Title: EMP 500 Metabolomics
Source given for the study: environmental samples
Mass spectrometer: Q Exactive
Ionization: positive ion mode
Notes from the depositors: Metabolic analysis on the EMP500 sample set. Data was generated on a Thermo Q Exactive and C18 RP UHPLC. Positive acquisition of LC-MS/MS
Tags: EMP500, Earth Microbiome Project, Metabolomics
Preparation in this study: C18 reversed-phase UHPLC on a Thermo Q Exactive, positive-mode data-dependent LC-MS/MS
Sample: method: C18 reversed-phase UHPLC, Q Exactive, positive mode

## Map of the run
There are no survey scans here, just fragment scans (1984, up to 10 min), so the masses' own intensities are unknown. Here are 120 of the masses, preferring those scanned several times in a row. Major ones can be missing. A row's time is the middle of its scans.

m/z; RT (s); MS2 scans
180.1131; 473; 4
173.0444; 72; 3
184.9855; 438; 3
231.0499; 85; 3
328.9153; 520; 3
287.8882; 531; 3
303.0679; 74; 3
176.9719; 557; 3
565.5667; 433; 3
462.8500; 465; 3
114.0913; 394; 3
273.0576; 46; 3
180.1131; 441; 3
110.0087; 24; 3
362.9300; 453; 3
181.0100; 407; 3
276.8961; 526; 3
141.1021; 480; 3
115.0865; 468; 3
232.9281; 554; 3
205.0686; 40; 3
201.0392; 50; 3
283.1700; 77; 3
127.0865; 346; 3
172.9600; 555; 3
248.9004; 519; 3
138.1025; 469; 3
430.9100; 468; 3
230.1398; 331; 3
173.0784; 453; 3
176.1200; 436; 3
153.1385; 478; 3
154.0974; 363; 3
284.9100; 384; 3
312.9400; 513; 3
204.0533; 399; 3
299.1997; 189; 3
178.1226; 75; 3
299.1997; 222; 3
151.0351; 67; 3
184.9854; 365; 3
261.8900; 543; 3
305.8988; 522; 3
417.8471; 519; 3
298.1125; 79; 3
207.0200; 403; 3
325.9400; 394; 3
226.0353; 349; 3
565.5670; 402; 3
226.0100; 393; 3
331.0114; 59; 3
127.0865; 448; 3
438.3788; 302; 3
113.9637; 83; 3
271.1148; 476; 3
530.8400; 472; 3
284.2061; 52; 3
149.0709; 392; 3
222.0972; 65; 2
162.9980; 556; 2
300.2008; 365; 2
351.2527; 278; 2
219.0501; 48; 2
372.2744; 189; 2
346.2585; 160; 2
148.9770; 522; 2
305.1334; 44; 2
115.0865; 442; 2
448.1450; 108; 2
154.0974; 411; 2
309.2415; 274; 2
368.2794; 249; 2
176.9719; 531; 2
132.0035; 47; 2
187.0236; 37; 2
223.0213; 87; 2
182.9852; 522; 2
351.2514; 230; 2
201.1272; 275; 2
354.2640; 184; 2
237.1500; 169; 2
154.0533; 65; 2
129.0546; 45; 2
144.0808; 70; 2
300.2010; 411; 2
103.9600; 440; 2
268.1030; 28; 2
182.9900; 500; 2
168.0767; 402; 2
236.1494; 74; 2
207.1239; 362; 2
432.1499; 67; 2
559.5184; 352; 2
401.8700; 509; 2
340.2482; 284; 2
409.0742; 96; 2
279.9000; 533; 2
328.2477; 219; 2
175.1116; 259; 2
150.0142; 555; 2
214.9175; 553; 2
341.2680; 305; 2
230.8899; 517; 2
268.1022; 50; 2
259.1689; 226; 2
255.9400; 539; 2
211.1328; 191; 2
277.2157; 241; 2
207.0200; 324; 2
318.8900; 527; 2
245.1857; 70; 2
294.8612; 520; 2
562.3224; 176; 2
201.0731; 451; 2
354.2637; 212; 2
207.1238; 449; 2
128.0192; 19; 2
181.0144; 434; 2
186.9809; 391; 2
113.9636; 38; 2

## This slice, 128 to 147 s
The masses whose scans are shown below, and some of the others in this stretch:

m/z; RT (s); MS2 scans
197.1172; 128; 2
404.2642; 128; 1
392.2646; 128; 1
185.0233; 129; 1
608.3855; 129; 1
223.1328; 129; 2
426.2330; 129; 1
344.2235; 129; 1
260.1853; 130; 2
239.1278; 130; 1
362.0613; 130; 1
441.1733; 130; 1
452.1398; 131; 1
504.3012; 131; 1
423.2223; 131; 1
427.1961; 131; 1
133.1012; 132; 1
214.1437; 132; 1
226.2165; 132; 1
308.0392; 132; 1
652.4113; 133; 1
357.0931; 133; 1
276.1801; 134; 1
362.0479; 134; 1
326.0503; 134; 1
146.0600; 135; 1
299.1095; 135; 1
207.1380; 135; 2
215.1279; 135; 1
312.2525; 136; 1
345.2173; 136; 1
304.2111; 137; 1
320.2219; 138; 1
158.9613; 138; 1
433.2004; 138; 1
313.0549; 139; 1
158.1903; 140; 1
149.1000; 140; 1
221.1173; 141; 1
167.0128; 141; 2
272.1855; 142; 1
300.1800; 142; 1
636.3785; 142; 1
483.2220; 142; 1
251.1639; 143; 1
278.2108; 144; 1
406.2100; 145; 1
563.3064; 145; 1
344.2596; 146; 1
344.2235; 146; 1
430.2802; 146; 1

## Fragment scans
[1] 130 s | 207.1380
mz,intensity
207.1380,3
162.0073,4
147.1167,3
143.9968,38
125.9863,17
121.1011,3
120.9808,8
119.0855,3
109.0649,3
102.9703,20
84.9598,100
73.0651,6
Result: Ion formula C13H19O2+; adduct and structure open. This scan alone may not settle the call. Much of the strong signal is not assigned to this ion.

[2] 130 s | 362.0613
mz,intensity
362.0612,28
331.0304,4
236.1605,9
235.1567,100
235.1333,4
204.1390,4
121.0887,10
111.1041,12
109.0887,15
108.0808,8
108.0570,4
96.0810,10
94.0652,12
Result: Fragments with one fitting formula: 108.0808 C7H10N+, 96.0810 C6H10N+, 94.0652 C6H8N+. No confident formula. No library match.

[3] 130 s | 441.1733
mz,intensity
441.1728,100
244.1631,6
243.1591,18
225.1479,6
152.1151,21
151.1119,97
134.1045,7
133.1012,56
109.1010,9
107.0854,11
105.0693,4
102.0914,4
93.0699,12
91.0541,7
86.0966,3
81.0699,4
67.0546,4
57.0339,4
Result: Tentative composition C19H30NaO10+. This ion alone may not settle the call. Confidence 0.65.
Fragment ions:
- 57.0339 C3H5O+
- 67.0546 C5H7+
- 81.0699 C6H9+
- 91.0541 C7H7+
- 93.0699 C7H9+
- 107.0854 C8H11+
- 109.1010 C8H13+
- 133.1012 C10H13+
- 151.1119 C10H15O+
- 225.1479 C13H21O3+
- 243.1591 C13H23O4+
- 441.1728 C19H30NaO10+ (precursor)

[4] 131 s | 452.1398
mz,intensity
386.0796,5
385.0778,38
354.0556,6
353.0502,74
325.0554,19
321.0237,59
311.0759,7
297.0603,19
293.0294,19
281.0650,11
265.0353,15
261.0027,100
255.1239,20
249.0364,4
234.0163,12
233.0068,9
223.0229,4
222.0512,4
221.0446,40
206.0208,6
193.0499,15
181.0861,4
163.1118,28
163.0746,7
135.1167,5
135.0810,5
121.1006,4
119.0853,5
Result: No confident formula. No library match.

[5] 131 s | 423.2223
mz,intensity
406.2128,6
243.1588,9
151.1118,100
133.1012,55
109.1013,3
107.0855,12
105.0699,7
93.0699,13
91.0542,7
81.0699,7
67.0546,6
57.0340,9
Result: Tentative composition C20H31N4O6+. This ion alone may not settle the call. Confidence 0.68.
Fragment ions:
- 57.0340 C3H5O+
- 67.0546 C5H7+
- 81.0699 C6H9+
- 91.0542 C7H7+
- 93.0699 C7H9+
- 105.0699 C8H9+
- 107.0855 C8H11+
- 133.1012 C10H13+
- 151.1118 C10H15O+
- 243.1588 C13H23O4+

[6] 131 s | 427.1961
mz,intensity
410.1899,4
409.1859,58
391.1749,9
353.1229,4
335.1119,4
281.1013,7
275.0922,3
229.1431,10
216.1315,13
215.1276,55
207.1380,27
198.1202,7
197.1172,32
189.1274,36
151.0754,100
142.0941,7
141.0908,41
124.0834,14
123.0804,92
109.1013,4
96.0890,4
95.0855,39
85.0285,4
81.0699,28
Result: Tentative composition C21H31O9+. Confidence 0.59.
Structure candidates for C21H30O9 [M+H]+, most likely first:
- gamma-CEHC Glc, Cc1c(OC2OC(CO)C(O)C(O)C2O)cc2c(c1C)OC(C)(CCC(=O)O)CC2 (14%)
- CC(=CCCC(C)c1cc(OC2OC(CO)C(O)C(O)C2O)c(O)cc1C)C(=O)O (9%)
- other (77%)
Fragment ions:
- 81.0699 C6H9+
- 95.0855 C7H11+
- 123.0804 C8H11O+
- 141.0908 C8H13O2+
- 151.0754 C9H11O2+
- 189.1274 C13H17O+
- 197.1172 C11H17O3+
- 207.1380 C13H19O2+
- 215.1276 C11H19O4+
- 229.1431 C12H21O4+
- 281.1013 C14H17O6+
- 391.1749 C21H27O7+
- 409.1859 C21H29O8+

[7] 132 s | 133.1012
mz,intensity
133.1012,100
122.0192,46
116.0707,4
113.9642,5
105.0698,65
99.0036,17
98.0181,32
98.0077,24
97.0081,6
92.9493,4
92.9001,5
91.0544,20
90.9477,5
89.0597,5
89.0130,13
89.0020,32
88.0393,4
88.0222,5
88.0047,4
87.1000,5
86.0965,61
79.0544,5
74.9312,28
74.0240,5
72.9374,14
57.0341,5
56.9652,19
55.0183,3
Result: Losses from the precursor: C2H4 to 105.0698, C3H6 to 91.0544. Fragments with one fitting formula: 105.0698 C8H9+, 91.0544 C7H7+, 79.0544 C6H7+. Often a marker: 91.0544 (benzyl or tropylium); isomers are possible. No confident formula. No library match.

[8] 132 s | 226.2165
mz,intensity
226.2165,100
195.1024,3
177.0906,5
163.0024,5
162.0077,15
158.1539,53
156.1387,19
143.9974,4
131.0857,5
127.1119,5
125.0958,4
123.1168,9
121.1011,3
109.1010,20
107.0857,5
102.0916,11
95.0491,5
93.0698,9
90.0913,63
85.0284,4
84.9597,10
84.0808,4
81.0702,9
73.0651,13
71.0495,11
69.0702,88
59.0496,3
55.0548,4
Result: Likely formula C14H27NO ([M+H]+, ion C14H28NO+). Confidence 0.84.
Fragment ions:
- 55.0548 C4H7+
- 69.0702 C5H9+
- 71.0495 C4H7O+
- 73.0651 C4H9O+
- 81.0702 C6H9+
- 84.0808 C5H10N+
- 90.0913 C4H12NO+
- 93.0698 C7H9+
- 95.0491 C6H7O+
- 102.0916 C5H12NO+
- 107.0857 C8H11+
- 109.1010 C8H13+
- 123.1168 C9H15+
- 125.0958 C8H13O+
- 127.1119 C8H15O+
- 156.1387 C9H18NO+
- 158.1539 C9H20NO+
- 226.2165 C14H28NO+ (precursor)

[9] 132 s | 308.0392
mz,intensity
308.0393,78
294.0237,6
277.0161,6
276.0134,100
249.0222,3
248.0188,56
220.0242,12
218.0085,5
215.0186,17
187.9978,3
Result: Level 4: C13H10NO8+.
Fragment ions:
- 215.0186 C8H7O7+
- 220.0242 C10H6NO5+
- 248.0188 C11H6NO6+
- 294.0237 C12H8NO8+
- 308.0393 C13H10NO8+ (precursor)

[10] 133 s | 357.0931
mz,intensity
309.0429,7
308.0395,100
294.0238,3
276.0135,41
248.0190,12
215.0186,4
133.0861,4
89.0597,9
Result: Tentative formulas, best first: C14H17N2O9+ 0.54. Top candidate: [M+H]+ of C14H16N2O9. Assuming C14H17N2O9+: fragment formulas: 308.0395 C13H10NO8+, 248.0190 C11H6NO6+, 215.0186 C8H7O7+, 133.0861 C6H13O3+, 89.0597 C4H9O2+. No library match.

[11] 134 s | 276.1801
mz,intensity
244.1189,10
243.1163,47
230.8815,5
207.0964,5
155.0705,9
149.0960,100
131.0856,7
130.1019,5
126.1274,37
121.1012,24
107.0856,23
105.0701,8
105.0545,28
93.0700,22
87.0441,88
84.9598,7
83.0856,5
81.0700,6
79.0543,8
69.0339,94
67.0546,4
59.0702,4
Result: Tentative composition C13H26NO5+. Confidence 0.79.
Fragment ions:
- 67.0546 C5H7+
- 69.0339 C4H5O+
- 79.0543 C6H7+
- 81.0700 C6H9+
- 83.0856 C6H11+
- 87.0441 C4H7O2+
- 93.0700 C7H9+
- 105.0545 C4H9O3+
- 105.0701 C8H9+
- 107.0856 C8H11+
- 121.1012 C9H13+
- 126.1274 C8H16N+
- 131.0856 C10H11+
- 149.0960 C10H13O+

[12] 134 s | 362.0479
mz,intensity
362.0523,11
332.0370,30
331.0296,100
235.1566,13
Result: Losses from the precursor: CH2O to 332.0370. Tentative formulas, best first: C14H13NNaO9+ 0.45; C9H17NO12P+ 0.42. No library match.

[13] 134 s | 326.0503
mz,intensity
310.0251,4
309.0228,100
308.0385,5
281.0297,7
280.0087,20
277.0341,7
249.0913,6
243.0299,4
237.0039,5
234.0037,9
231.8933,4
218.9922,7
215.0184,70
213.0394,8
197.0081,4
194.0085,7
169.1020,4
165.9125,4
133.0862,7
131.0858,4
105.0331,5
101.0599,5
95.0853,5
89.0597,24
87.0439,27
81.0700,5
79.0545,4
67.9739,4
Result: Losses from the precursor: C2H6O to 280.0087. Tentative formulas, best first: C13H12NO9+ 0.87. Assuming C13H12NO9+: assigned ions: 309.0228 C13H9O9+, 308.0385 C13H10NO8+, 281.0297 C12H9O8+, 280.0087 C11H6NO8+, 215.0184 C8H7O7+, 213.0394 C9H9O6+, 197.0081 C8H5O6+, 105.0331 C7H5O+, 87.0439 C4H7O2+, 79.0545 C6H7+. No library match.

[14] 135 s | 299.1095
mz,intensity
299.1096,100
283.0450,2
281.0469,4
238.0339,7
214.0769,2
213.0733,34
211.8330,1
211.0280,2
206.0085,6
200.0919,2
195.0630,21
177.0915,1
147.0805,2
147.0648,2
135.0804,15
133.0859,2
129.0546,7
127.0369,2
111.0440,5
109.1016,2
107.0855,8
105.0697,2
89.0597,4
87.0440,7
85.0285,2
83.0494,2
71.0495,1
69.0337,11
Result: [M+Na]+ of C12H20O7; best candidate, uncertain: 3R-[3R-(3R-Hydroxybutyryloxy)-butyryloxy)buteric acid, CC(O)CC(=O)OC(C)CC(=O)OC(C)CC(=O)O. Confidence 0.68.
Structure candidates for C12H20O7 [M+Na]+, most likely first:
- 3R-[3R-(3R-Hydroxybutyryloxy)-butyryloxy)buteric acid, CC(O)CC(=O)OC(C)CC(=O)OC(C)CC(=O)O (68%)
- other (32%)
Fragment ions:
- 69.0337 C4H5O+
- 83.0494 C5H7O+
- 85.0285 C4H5O2+
- 87.0440 C4H7O2+
- 89.0597 C4H9O2+
- 105.0697 C8H9+
- 107.0855 C8H11+
- 109.1016 C8H13+
- 111.0440 C6H7O2+
- 127.0369 C4H8NaO3+
- 129.0546 C6H9O3+
- 133.0859 C6H13O3+
- 135.0804 C9H11O+
- 147.0648 C6H11O4+
- 147.0805 C10H11O+
- 195.0630 C8H12NaO4+
- 213.0733 C8H14NaO5+
- 299.1096 C12H20NaO7+ (precursor)

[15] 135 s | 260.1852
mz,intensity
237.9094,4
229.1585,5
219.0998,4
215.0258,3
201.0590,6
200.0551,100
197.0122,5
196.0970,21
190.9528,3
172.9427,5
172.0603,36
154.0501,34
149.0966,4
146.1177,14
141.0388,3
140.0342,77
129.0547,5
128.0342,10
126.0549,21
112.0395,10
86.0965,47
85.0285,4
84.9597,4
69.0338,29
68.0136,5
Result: Ion formula C13H26NO4+; adduct and structure open. This scan alone may not settle the call.

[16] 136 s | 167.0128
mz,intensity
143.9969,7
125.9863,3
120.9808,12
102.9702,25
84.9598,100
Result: Likely inorganic or metal-containing ion. Confidence 0.80.

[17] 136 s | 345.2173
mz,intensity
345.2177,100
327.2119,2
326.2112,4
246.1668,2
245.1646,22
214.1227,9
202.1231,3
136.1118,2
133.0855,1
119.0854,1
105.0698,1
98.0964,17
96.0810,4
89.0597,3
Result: Tentative composition C20H29N2O3+. This scan alone may not settle the call. Confidence 0.78.
Fragment ions:
- 96.0810 C6H10N+
- 98.0964 C6H12N+
- 136.1118 C9H14N+
- 202.1231 C13H16NO+
- 214.1227 C14H16NO+
- 245.1646 C15H21N2O+
- 345.2177 C20H29N2O3+ (precursor)

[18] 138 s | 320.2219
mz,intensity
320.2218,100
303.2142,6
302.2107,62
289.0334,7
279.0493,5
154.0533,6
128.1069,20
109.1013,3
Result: Likely formula C19H29NO3 ([M+H]+, ion C19H30NO3+). Confidence 0.82.
Fragment ions:
- 109.1013 C8H13+
- 128.1069 C7H14NO+
- 302.2107 C19H28NO2+
- 320.2218 C19H30NO3+ (precursor)

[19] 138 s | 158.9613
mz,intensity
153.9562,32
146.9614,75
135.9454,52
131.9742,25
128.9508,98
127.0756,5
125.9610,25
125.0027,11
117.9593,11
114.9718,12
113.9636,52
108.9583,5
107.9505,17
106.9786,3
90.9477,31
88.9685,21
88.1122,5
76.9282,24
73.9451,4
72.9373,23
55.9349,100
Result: Likely salt cluster ion. Confidence 0.80.

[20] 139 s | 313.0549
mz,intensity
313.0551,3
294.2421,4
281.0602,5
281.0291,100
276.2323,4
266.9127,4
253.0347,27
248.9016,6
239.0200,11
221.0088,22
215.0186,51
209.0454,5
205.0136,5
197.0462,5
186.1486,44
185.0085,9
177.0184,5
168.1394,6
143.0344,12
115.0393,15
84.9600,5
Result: Tentative composition C13H13O9+. This scan alone may not settle the call. Confidence 0.75.
Fragment ions:
- 115.0393 C5H7O3+
- 143.0344 C6H7O4+
- 177.0184 C9H5O4+
- 185.0085 C7H5O6+
- 209.0454 C10H9O5+
- 215.0186 C8H7O7+
- 239.0200 C10H7O7+
- 253.0347 C11H9O7+
- 281.0291 C12H9O8+
- 313.0551 C13H13O9+ (precursor)

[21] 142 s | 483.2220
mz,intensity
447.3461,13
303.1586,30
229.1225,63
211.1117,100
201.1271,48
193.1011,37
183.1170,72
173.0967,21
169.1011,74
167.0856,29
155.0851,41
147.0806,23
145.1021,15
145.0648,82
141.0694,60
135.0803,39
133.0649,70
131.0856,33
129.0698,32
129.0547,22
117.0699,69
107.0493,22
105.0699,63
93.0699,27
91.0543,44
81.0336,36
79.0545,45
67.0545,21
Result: Losses from the precursor: C6H12O6 to 303.1586. Tentative formulas, best first: C24H35O10+ 0.81. Top candidate: [M+H]+ of C24H34O10. Assuming C24H35O10+: fragments: 303.1586 C18H23O4+, 229.1225 C15H17O2+, 211.1117 C15H15O+, 201.1271 C14H17O+, 193.1011 C15H13+, 183.1170 C14H15+, 173.0967 C12H13O+, 169.1011 C13H13+, 167.0856 C13H11+, 155.0851 C12H11+, 147.0806 C10H11O+, 145.1021 C11H13+, 145.0648 C10H9O+, 141.0694 C11H9+, 135.0803 C9H11O+, 133.0649 C9H9O+, 131.0856 C10H11+, 129.0698 C10H9+, 129.0547 C6H9O3+, 117.0699 C9H9+, 107.0493 C7H7O+, 105.0699 C8H9+, 93.0699 C7H9+, 91.0543 C7H7+, 81.0336 C5H5O+, 79.0545 C6H7+, 67.0545 C5H7+. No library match. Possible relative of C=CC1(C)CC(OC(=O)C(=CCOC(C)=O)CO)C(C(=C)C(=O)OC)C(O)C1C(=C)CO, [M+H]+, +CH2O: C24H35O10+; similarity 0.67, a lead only.

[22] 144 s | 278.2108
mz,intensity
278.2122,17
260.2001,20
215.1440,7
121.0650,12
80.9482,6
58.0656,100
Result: Level 2: Venlafaxine | C17H27NO2 | [M+H]+ | COc1ccc(C(CN(C)C)C2(O)CCCCC2)cc1 The spectrum does not separate it from Zenidolol (Cc1ccc(OCC(O)C(C)NC(C)C)c2c1CCC2). (Benzenoids / Phenol ethers).
Fragment ions:
- 58.0656 C3H8N+
- 121.0650 C8H9O+
- 215.1440 C15H19O+
- 260.2001 C17H26NO+
- 278.2122 C17H28NO2+ (precursor)

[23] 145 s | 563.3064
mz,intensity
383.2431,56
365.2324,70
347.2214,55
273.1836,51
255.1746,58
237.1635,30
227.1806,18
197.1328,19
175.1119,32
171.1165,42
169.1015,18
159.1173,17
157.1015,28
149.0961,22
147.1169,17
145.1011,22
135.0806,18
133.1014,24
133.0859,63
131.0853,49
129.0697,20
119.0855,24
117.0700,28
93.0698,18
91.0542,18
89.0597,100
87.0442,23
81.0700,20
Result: Losses from the precursor: C6H12O6 to 383.2431. Tentative formulas, best first: C27H47O12+ 0.73. Top candidate: [M+H]+ of C27H46O12. Assuming C27H47O12+: fragment formulas: 383.2431 C21H35O6+, 365.2324 C21H33O5+, 273.1836 C18H25O2+, 255.1746 C18H23O+, 237.1635 C18H21+, 227.1806 C17H23+, 197.1328 C15H17+, 175.1119 C12H15O+, 171.1165 C13H15+, 169.1015 C13H13+, 159.1173 C12H15+, 157.1015 C12H13+, 149.0961 C10H13O+, 147.1169 C11H15+, 145.1011 C11H13+, 135.0806 C9H11O+, 133.1014 C10H13+, 133.0859 C6H13O3+, 131.0853 C10H11+, 129.0697 C10H9+, 119.0855 C9H11+, 117.0700 C9H9+, 93.0698 C7H9+, 91.0542 C7H7+, 89.0597 C4H9O2+, 87.0442 C4H7O2+, 81.0700 C6H9+. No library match.

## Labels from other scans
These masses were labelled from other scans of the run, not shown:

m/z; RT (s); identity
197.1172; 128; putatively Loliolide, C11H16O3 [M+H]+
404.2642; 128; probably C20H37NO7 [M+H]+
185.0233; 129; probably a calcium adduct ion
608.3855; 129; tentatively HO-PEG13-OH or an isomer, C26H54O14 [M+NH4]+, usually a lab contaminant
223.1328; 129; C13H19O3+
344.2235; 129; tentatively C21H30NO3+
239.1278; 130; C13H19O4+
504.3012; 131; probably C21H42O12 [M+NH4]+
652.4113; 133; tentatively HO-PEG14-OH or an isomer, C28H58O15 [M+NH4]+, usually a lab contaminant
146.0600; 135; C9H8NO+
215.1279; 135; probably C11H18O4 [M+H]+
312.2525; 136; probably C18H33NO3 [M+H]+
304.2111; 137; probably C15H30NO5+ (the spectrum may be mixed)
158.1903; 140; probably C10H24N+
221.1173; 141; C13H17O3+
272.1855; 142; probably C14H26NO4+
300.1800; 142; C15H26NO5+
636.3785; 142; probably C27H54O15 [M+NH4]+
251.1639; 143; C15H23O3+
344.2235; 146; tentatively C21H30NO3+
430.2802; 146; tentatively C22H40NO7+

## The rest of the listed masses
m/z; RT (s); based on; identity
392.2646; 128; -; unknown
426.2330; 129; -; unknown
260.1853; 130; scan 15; probably C13H26NO4+
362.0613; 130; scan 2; unknown
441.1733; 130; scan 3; tentatively C19H30NaO10+
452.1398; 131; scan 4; unknown
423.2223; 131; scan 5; tentatively C20H31N4O6+
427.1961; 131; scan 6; tentatively C21H31O9+
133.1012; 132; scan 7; unknown
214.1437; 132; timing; probably [M+NH4]+ of the molecule that gives 197.1172 (putatively Loliolide)
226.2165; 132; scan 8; probably C14H27NO [M+H]+
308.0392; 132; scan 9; C13H10NO8+
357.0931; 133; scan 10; unknown
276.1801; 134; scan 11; tentatively C13H26NO5+
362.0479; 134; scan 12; unknown
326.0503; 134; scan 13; unknown
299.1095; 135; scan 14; tentatively 3R-[3R-(3R-Hydroxybutyryloxy)-butyryloxy)buteric acid, C12H20O7 [M+Na]+
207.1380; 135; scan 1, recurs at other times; probably C13H19O2+ (the spectrum may be mixed) (perhaps background, or a peak's tail)
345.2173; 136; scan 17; tentatively C20H29N2O3+
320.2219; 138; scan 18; probably C19H29NO3 [M+H]+
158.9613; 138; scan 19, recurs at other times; probably a salt cluster ion (perhaps background, or a peak's tail)
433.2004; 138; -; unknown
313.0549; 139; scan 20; tentatively C13H13O9+
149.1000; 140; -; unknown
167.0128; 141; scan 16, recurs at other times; probably an inorganic or metal-containing ion (perhaps background, or a peak's tail)
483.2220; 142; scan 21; unknown
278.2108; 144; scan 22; putatively Venlafaxine or an isomer, C17H27NO2 [M+H]+
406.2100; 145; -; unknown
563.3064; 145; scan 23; unknown
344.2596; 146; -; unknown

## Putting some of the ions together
- At 128 s, 2 masses probably come from one molecule, putatively Loliolide (C11H16O3): 197.1172 [M+H]+ and 214.1437 [M+NH4]+.